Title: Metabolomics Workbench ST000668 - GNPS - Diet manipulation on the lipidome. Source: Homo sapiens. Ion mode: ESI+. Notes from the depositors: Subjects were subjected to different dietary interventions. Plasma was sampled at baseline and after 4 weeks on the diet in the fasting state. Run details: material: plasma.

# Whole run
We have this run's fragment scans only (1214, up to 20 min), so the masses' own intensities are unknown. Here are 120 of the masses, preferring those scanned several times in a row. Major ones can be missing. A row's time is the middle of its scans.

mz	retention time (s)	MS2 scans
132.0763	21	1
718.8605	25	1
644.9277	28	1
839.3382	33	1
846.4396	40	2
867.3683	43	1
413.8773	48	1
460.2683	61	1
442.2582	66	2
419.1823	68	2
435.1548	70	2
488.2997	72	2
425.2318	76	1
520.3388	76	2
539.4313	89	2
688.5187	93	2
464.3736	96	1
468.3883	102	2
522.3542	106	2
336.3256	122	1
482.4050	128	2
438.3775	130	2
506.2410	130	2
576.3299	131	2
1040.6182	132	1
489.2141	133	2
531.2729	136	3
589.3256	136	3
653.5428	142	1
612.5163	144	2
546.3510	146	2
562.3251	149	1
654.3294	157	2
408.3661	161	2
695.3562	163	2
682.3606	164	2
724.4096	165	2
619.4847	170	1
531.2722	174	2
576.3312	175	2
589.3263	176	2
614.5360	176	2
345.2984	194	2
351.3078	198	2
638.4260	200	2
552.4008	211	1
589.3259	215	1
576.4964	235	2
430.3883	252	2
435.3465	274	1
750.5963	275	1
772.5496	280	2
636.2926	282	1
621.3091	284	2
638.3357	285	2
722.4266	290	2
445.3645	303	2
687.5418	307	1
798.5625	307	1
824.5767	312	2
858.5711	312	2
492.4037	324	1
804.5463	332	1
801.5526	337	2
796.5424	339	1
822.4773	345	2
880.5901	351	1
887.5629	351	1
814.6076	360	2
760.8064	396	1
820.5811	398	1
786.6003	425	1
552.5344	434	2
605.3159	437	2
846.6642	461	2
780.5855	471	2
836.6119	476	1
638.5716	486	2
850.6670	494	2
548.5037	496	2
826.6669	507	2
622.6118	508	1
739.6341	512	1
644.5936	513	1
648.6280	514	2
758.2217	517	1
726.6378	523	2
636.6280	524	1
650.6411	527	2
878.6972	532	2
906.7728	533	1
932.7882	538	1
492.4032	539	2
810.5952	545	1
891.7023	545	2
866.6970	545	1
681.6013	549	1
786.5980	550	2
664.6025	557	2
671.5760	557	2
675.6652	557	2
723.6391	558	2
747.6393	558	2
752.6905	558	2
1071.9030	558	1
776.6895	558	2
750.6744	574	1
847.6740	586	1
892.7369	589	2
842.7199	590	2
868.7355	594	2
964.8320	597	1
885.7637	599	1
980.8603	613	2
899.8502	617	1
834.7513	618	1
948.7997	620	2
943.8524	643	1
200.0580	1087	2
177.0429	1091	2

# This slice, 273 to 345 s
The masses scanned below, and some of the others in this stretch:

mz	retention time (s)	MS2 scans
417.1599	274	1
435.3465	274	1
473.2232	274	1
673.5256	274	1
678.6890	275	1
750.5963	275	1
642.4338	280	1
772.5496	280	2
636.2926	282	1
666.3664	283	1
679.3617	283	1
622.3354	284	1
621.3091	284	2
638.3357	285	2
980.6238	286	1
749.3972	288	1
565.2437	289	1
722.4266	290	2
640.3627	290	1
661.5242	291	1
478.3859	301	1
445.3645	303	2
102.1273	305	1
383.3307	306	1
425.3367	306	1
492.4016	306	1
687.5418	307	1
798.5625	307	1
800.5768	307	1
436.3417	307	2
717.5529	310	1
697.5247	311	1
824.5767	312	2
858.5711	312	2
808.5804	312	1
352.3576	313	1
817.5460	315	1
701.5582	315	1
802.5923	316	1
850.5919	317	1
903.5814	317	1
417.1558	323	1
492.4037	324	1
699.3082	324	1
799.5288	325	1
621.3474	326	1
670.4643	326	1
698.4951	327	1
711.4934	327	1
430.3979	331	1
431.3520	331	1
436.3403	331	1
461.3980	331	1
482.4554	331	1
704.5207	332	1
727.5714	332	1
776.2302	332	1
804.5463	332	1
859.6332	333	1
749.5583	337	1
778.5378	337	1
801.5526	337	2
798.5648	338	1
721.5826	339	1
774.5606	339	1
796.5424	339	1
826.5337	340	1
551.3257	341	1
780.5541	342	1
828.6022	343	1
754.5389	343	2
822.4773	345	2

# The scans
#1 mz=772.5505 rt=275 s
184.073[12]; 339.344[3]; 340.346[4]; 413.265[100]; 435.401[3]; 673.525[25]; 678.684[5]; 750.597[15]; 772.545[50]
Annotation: Tentatively the lipid PC 34:3;O (C42H78NO9P, [M+H]+). This scan alone may not settle the call.
Peak assignments:
184.073 C5H15NO4P+
413.265 C19H42O7P+
772.545 precursor

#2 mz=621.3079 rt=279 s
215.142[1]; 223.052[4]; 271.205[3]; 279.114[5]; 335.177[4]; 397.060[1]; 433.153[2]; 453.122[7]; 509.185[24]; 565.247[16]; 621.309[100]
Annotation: Likely formula C33H50O7P2 ([M+H]+, ion C33H51O7P2+).
Peak assignments:
215.142 C15H19O+
223.052 C11H12O3P+
271.205 C19H27O+
279.114 C15H20O3P+
397.060 C17H19O7P2+
433.153 C19H31O7P2+ (C14H20 lost)
453.122 C21H27O7P2+ (C12H24 lost)
509.185 C25H35O7P2+ (C8H16 lost)
565.247 C29H43O7P2+ (C4H8 lost)
621.309 precursor

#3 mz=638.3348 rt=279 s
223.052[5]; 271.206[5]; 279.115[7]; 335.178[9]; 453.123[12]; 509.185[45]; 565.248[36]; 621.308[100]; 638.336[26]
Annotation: Elutes with scan 2, and the two masses fit one molecule, C33H50O7P2, as [M+H]+ there and [M+NH4]+ here. That would make the ion C33H54NO7P2+.
Possible structures for C33H50O7P2 [M+NH4]+ (probability):
CC(C)(C)c1ccc(OP2OCC3(CO2)COP(=O)(Oc2ccc(C(C)(C)C)cc2C(C)(C)C)OC3)c(C(C)(C)C)c1: 0.39
none of these: 0.61
Peak assignments:
223.052 C11H12O3P+
271.206 C19H27O+
453.123 C21H27O7P2+ (C12H27N lost)
509.185 C25H35O7P2+ (C8H19N lost)
565.248 C29H43O7P2+ (C4H11N lost)
621.308 C33H51O7P2+ (NH3 lost)
638.336 precursor

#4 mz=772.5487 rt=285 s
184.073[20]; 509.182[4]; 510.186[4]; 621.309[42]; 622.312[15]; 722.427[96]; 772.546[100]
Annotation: Tentative composition C42H79NO9P+. This scan alone may not settle the call. Some main peaks are unassigned, so the spectrum may be mixed.

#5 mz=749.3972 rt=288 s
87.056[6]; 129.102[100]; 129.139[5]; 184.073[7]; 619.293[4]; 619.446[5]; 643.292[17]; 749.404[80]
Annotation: Low-mass fragments fit 129.139 C7H17N2+, 87.056 C3H7N2O+.

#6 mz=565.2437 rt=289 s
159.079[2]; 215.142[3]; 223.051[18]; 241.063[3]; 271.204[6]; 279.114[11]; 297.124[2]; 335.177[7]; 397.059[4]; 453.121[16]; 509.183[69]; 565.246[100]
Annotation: Tentative composition C29H43O7P2+.
Peak assignments:
215.142 C15H19O+
223.051 C11H12O3P+
271.204 C19H27O+
397.059 C17H19O7P2+ (C12H24 lost)
453.121 C21H27O7P2+ (C8H16 lost)
509.183 C25H35O7P2+ (C4H8 lost)
565.246 precursor

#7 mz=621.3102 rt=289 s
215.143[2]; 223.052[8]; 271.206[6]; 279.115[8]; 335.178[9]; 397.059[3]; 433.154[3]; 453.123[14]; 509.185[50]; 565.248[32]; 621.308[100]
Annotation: Likely formula C33H50O7P2 ([M+H]+, ion C33H51O7P2+). Likely class: Benzene and substituted derivatives.
Peak assignments:
215.143 C15H19O+
223.052 C11H12O3P+
271.206 C19H27O+
397.059 C17H19O7P2+
433.154 C19H31O7P2+ (C14H20 lost)
453.123 C21H27O7P2+ (C12H24 lost)
509.185 C25H35O7P2+ (C8H16 lost)
565.248 C29H43O7P2+ (C4H8 lost)
621.308 precursor

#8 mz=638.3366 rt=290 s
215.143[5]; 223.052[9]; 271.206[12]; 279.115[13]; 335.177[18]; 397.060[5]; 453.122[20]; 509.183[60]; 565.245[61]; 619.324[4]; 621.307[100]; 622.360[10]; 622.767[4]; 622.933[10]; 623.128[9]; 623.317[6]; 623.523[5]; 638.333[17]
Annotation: Comes out with scan 2, and the two masses fit one molecule, C33H50O7P2, as [M+H]+ there and [M+NH4]+ here. So this ion is probably C33H54NO7P2+.
Possible structures for C33H50O7P2 [M+NH4]+ (probability):
CC(C)(C)c1ccc(OP2OCC3(CO2)COP(=O)(Oc2ccc(C(C)(C)C)cc2C(C)(C)C)OC3)c(C(C)(C)C)c1: 0.39
none of these: 0.61
Peak assignments:
215.143 C15H19O+
223.052 C11H12O3P+
271.206 C19H27O+
279.115 C15H20O3P+
397.060 C17H19O7P2+
453.122 C21H27O7P2+ (C12H27N lost)
509.183 C25H35O7P2+ (C8H19N lost)
565.245 C29H43O7P2+ (C4H11N lost)
621.307 C33H51O7P2+ (NH3 lost)
638.333 precursor

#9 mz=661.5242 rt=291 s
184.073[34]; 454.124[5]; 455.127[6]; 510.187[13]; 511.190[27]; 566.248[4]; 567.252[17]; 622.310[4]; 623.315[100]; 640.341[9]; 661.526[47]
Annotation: Ion formula C36H74N2O6P+; adduct and structure open. This scan alone may not settle the call. Some main peaks are unassigned, so the spectrum may be mixed.

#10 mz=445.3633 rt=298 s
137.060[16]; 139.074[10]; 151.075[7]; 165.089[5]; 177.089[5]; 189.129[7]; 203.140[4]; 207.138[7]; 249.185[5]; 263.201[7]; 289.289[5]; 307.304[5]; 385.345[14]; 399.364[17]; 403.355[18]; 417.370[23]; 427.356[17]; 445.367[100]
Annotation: Ion formula C29H49O3+; adduct and structure open. Likely class: Prenol lipids.
Possible structures for C29H48O3 [M+H]+ (probability):
CC(=O)Oc1cc(C)c2c(c1)CCC(C)(CCCC(C)CCCC(C)CCCC(C)C)O2: 0.17
CC(=CCC1=C(C)C(=O)C2(C)OC2(C)C1=O)CCCC(C)CCCC(C)CCCC(C)C: 0.05
Cc1c(C)c2c(c(C)c1O)CC(=O)C(C)(CCCC(C)CCCC(C)CCCC(C)C)O2: 0.03
none of these: 0.75
Peak assignments:
137.060 C8H9O2+
139.074 C8H11O2+
151.075 C9H11O2+
207.138 C13H19O2+
249.185 C16H25O2+ (C13H24O lost)
263.201 C17H27O2+ (C12H22O lost)
289.289 C21H37+ (C8H12O3 lost)
385.345 C27H45O+ (C2H4O2 lost)
399.364 C28H47O+ (CH2O2 lost)
403.355 C27H47O2+ (C2H2O lost)
417.370 C28H49O2+ (CO lost)
427.356 C29H47O2+ (H2O lost)
445.367 precursor

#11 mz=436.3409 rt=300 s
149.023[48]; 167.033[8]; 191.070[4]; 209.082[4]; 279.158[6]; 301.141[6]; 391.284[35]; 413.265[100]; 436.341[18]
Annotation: Ion formula C26H46NO4+; adduct and structure open. This scan alone may not settle the call.

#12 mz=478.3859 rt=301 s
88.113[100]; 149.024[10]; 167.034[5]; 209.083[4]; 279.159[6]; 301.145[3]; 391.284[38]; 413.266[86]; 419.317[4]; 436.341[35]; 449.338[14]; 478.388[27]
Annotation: Tentative composition C29H52NO4+. This scan alone may not settle the call.
Peak assignments:
88.113 C5H14N+
149.024 C8H5O3+
167.034 C8H7O4+
279.159 C16H23O4+ (C13H29N lost)
391.284 C24H39O4+ (C5H13N lost)
436.341 C26H46NO4+ (C3H6 lost)
478.388 precursor

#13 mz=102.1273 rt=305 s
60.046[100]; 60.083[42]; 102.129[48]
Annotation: Tentative composition C6H16N+. Some main peaks are unassigned, so the spectrum may be mixed.

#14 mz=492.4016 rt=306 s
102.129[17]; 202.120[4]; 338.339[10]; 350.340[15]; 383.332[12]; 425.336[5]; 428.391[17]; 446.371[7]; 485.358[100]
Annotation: Tentative composition C30H54NO4+. This scan alone may not settle the call. Some main peaks are unassigned, so the spectrum may be mixed.

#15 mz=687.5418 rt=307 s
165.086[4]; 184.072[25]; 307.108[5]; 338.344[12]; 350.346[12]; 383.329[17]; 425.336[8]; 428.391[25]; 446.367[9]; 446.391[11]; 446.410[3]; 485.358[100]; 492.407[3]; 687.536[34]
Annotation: Tentative composition C38H76N2O6P+.

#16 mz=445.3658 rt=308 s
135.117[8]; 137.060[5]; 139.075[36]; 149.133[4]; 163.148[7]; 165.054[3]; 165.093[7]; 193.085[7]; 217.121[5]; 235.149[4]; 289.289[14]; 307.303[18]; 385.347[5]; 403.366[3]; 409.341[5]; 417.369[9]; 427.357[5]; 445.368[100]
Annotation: Ion formula C29H49O3+; adduct and structure open.
Peak assignments:
135.117 C10H15+
137.060 C8H9O2+
139.075 C8H11O2+
149.133 C11H17+
163.148 C12H19+
165.054 C9H9O3+
193.085 C11H13O3+
217.121 C14H17O2+
235.149 C18H19+
289.289 C21H37+ (C8H12O3 lost)
385.347 C27H45O+ (C2H4O2 lost)
427.357 C29H47O2+ (H2O lost)
445.368 precursor

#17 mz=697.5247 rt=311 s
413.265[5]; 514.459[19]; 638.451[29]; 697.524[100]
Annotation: Lipid SM 32:1;O2 (C37H75N2O6P, [M+Na]+); chains and positions are not fixed.
Peak assignments:
638.451 C34H66NNaO6P+ (C3H9N lost)
697.524 precursor

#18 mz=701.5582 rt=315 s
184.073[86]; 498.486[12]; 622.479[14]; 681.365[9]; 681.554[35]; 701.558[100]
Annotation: sphingomyelin; SM 34:2;O2; C39H77N2O6P; [M+H]+.
Peak assignments:
184.073 C5H15NO4P+
498.486 C31H64NO3+
622.479 C36H67N2O4P+•
701.558 precursor

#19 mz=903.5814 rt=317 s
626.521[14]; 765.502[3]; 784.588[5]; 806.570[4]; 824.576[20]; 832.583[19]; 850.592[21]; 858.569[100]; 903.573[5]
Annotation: Tentative composition C47H85NO13P+. The selected precursor is its M+1 isotope peak.

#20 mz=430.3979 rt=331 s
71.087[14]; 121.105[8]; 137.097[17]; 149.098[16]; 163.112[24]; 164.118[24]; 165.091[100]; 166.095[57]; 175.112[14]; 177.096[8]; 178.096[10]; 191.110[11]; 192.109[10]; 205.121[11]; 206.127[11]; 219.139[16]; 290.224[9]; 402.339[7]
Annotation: Low-mass fragments fit 164.118 C9H14N3+, 137.097 C9H13O+, 71.087 C5H11+.

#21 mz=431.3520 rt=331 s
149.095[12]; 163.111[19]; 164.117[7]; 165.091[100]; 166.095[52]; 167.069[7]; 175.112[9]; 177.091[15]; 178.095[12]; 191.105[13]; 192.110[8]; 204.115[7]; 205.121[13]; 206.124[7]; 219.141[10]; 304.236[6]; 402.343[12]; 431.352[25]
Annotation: Tentative composition C28H47O3+. This scan alone may not settle the call.
Peak assignments:
149.095 C10H13O+
163.111 C11H15O+
165.091 C10H13O2+
167.069 C9H11O3+
175.112 C12H15O+
177.091 C11H13O2+
205.121 C13H17O2+
431.352 precursor

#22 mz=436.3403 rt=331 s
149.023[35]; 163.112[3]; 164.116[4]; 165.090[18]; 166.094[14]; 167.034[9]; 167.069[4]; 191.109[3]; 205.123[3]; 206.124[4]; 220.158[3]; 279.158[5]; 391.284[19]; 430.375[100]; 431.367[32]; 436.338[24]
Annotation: Tentative composition C26H46NO4+. Some main peaks are unassigned, so the spectrum may be mixed.

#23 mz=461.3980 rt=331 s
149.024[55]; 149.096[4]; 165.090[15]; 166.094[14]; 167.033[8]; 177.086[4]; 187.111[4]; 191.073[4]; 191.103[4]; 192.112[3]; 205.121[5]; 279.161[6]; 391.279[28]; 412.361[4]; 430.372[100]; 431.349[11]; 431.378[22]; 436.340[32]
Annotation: Tentative composition C30H53O3+. Some main peaks are unassigned, so the spectrum may be mixed.

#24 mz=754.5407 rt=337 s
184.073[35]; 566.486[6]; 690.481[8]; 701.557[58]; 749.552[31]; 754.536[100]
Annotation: [M+H]+ of PC 34:4, C42H76NO8P (rule-based lipid annotation). Sum composition; the individual chains are not resolved.
Peak assignments:
184.073 C5H15NO4P+
690.481 C40H69NO6P+
754.536 precursor

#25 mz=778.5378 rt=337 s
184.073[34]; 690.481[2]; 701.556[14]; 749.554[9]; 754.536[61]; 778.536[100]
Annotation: Lipid: PC 36:6 (C44H76NO8P, [M+H]+).
Peak assignments:
184.073 C5H15NO4P+
778.536 precursor

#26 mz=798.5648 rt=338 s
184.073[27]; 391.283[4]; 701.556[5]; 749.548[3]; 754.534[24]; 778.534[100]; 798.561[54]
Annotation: Tentative composition C44H81NO9P+.

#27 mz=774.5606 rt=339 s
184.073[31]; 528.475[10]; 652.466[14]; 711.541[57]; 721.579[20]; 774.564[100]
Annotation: Tentative composition C42H81NO9P+. This scan alone may not settle the call.

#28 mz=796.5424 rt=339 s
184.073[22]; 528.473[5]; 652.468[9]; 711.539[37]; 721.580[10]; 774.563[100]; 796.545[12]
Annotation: Tentative composition C42H80NNaO9P+. This ion alone may not settle the call. Some main peaks are unassigned, so the spectrum may be mixed.

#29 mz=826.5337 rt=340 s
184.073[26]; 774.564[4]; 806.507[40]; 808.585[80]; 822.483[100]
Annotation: Ion formula C46H78NNaO8P+; adduct and structure open. Some main peaks are unassigned, so the spectrum may be mixed.

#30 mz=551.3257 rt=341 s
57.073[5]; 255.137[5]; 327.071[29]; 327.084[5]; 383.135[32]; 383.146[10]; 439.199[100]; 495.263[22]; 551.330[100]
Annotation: Tentative composition C34H48O4P+. This scan alone may not settle the call. Some main peaks are unassigned, so the spectrum may be mixed.

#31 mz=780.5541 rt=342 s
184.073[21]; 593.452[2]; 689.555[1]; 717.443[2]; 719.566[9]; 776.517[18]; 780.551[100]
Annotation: Lipid: PC 36:5 (C44H78NO8P, [M+H]+).
Peak assignments:
184.073 C5H15NO4P+
593.452 C32H66O7P+ (C12H13NO lost)
780.551 precursor

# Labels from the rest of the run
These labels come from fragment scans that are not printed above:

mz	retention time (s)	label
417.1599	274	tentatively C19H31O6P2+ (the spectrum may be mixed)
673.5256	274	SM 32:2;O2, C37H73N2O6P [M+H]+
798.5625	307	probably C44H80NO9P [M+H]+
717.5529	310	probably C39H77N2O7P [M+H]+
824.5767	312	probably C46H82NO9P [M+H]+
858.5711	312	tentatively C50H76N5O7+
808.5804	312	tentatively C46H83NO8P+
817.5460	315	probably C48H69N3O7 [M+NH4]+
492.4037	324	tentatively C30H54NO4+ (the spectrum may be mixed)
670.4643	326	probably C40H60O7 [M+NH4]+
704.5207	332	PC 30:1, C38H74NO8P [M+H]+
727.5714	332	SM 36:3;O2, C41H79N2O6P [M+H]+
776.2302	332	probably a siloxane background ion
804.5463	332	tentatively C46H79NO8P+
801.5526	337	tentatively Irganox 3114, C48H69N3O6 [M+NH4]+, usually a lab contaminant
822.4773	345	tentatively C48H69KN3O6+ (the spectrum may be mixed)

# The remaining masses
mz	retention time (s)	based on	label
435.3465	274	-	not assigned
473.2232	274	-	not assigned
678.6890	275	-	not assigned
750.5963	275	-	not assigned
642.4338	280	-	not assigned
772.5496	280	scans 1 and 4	tentatively PC 34:3;O, C42H78NO9P [M+H]+
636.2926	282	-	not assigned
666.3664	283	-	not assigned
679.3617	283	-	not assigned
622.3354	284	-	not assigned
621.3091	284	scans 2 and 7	probably C33H50O7P2 [M+H]+
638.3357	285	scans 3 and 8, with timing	probably [M+NH4]+ of the molecule that gives 621.3091 (C33H50O7P2)
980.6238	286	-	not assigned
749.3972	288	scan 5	not assigned
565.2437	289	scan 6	tentatively C29H43O7P2+
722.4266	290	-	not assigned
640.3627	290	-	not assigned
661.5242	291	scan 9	probably C36H74N2O6P+ (the spectrum may be mixed)
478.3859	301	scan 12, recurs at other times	tentatively C29H52NO4+ (perhaps background, or a peak's tail)
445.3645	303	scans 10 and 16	C29H49O3+
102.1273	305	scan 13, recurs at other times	tentatively C6H16N+ (the spectrum may be mixed) (perhaps background, or a peak's tail)
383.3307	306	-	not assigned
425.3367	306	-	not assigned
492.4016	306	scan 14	tentatively C30H54NO4+ (the spectrum may be mixed)
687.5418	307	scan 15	tentatively C38H76N2O6P+
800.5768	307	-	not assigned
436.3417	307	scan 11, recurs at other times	probably C26H46NO4+ (perhaps background, or a peak's tail)
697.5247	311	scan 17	SM 32:1;O2, C37H75N2O6P [M+Na]+
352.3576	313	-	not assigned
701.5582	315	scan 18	SM 34:2;O2, C39H77N2O6P [M+H]+
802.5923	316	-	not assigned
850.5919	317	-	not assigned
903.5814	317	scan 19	perhaps an isotope peak of C47H85NO13P+
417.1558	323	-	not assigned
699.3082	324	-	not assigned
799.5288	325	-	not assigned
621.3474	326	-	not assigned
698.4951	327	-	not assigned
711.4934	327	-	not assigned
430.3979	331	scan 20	not assigned
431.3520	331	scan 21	tentatively C28H47O3+
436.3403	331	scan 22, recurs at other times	tentatively C26H46NO4+ (the spectrum may be mixed) (perhaps background, or a peak's tail)
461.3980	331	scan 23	tentatively C30H53O3+ (the spectrum may be mixed)
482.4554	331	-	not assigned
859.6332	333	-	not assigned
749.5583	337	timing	probably [M+Na]+ of the molecule that gives 727.5714 (SM 36:3;O2)
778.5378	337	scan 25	PC 36:6, C44H76NO8P [M+H]+
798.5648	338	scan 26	tentatively C44H81NO9P+
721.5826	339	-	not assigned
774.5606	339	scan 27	tentatively C42H81NO9P+
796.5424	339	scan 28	tentatively C42H80NNaO9P+ (the spectrum may be mixed)
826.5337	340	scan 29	probably C46H78NNaO8P+ (the spectrum may be mixed)
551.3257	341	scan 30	tentatively C34H48O4P+ (the spectrum may be mixed)
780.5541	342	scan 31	PC 36:5, C44H78NO8P [M+H]+
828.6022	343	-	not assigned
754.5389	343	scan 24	PC 34:4, C42H76NO8P [M+H]+

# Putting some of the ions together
- At 284 s, 2 masses probably come from one molecule, C33H50O7P2: 621.3091 [M+H]+ and 638.3357 [M+NH4]+.
- At 332 s, 2 masses probably come from one molecule, SM 36:3;O2 (C41H79N2O6P): 727.5714 [M+H]+ and 749.5583 [M+Na]+.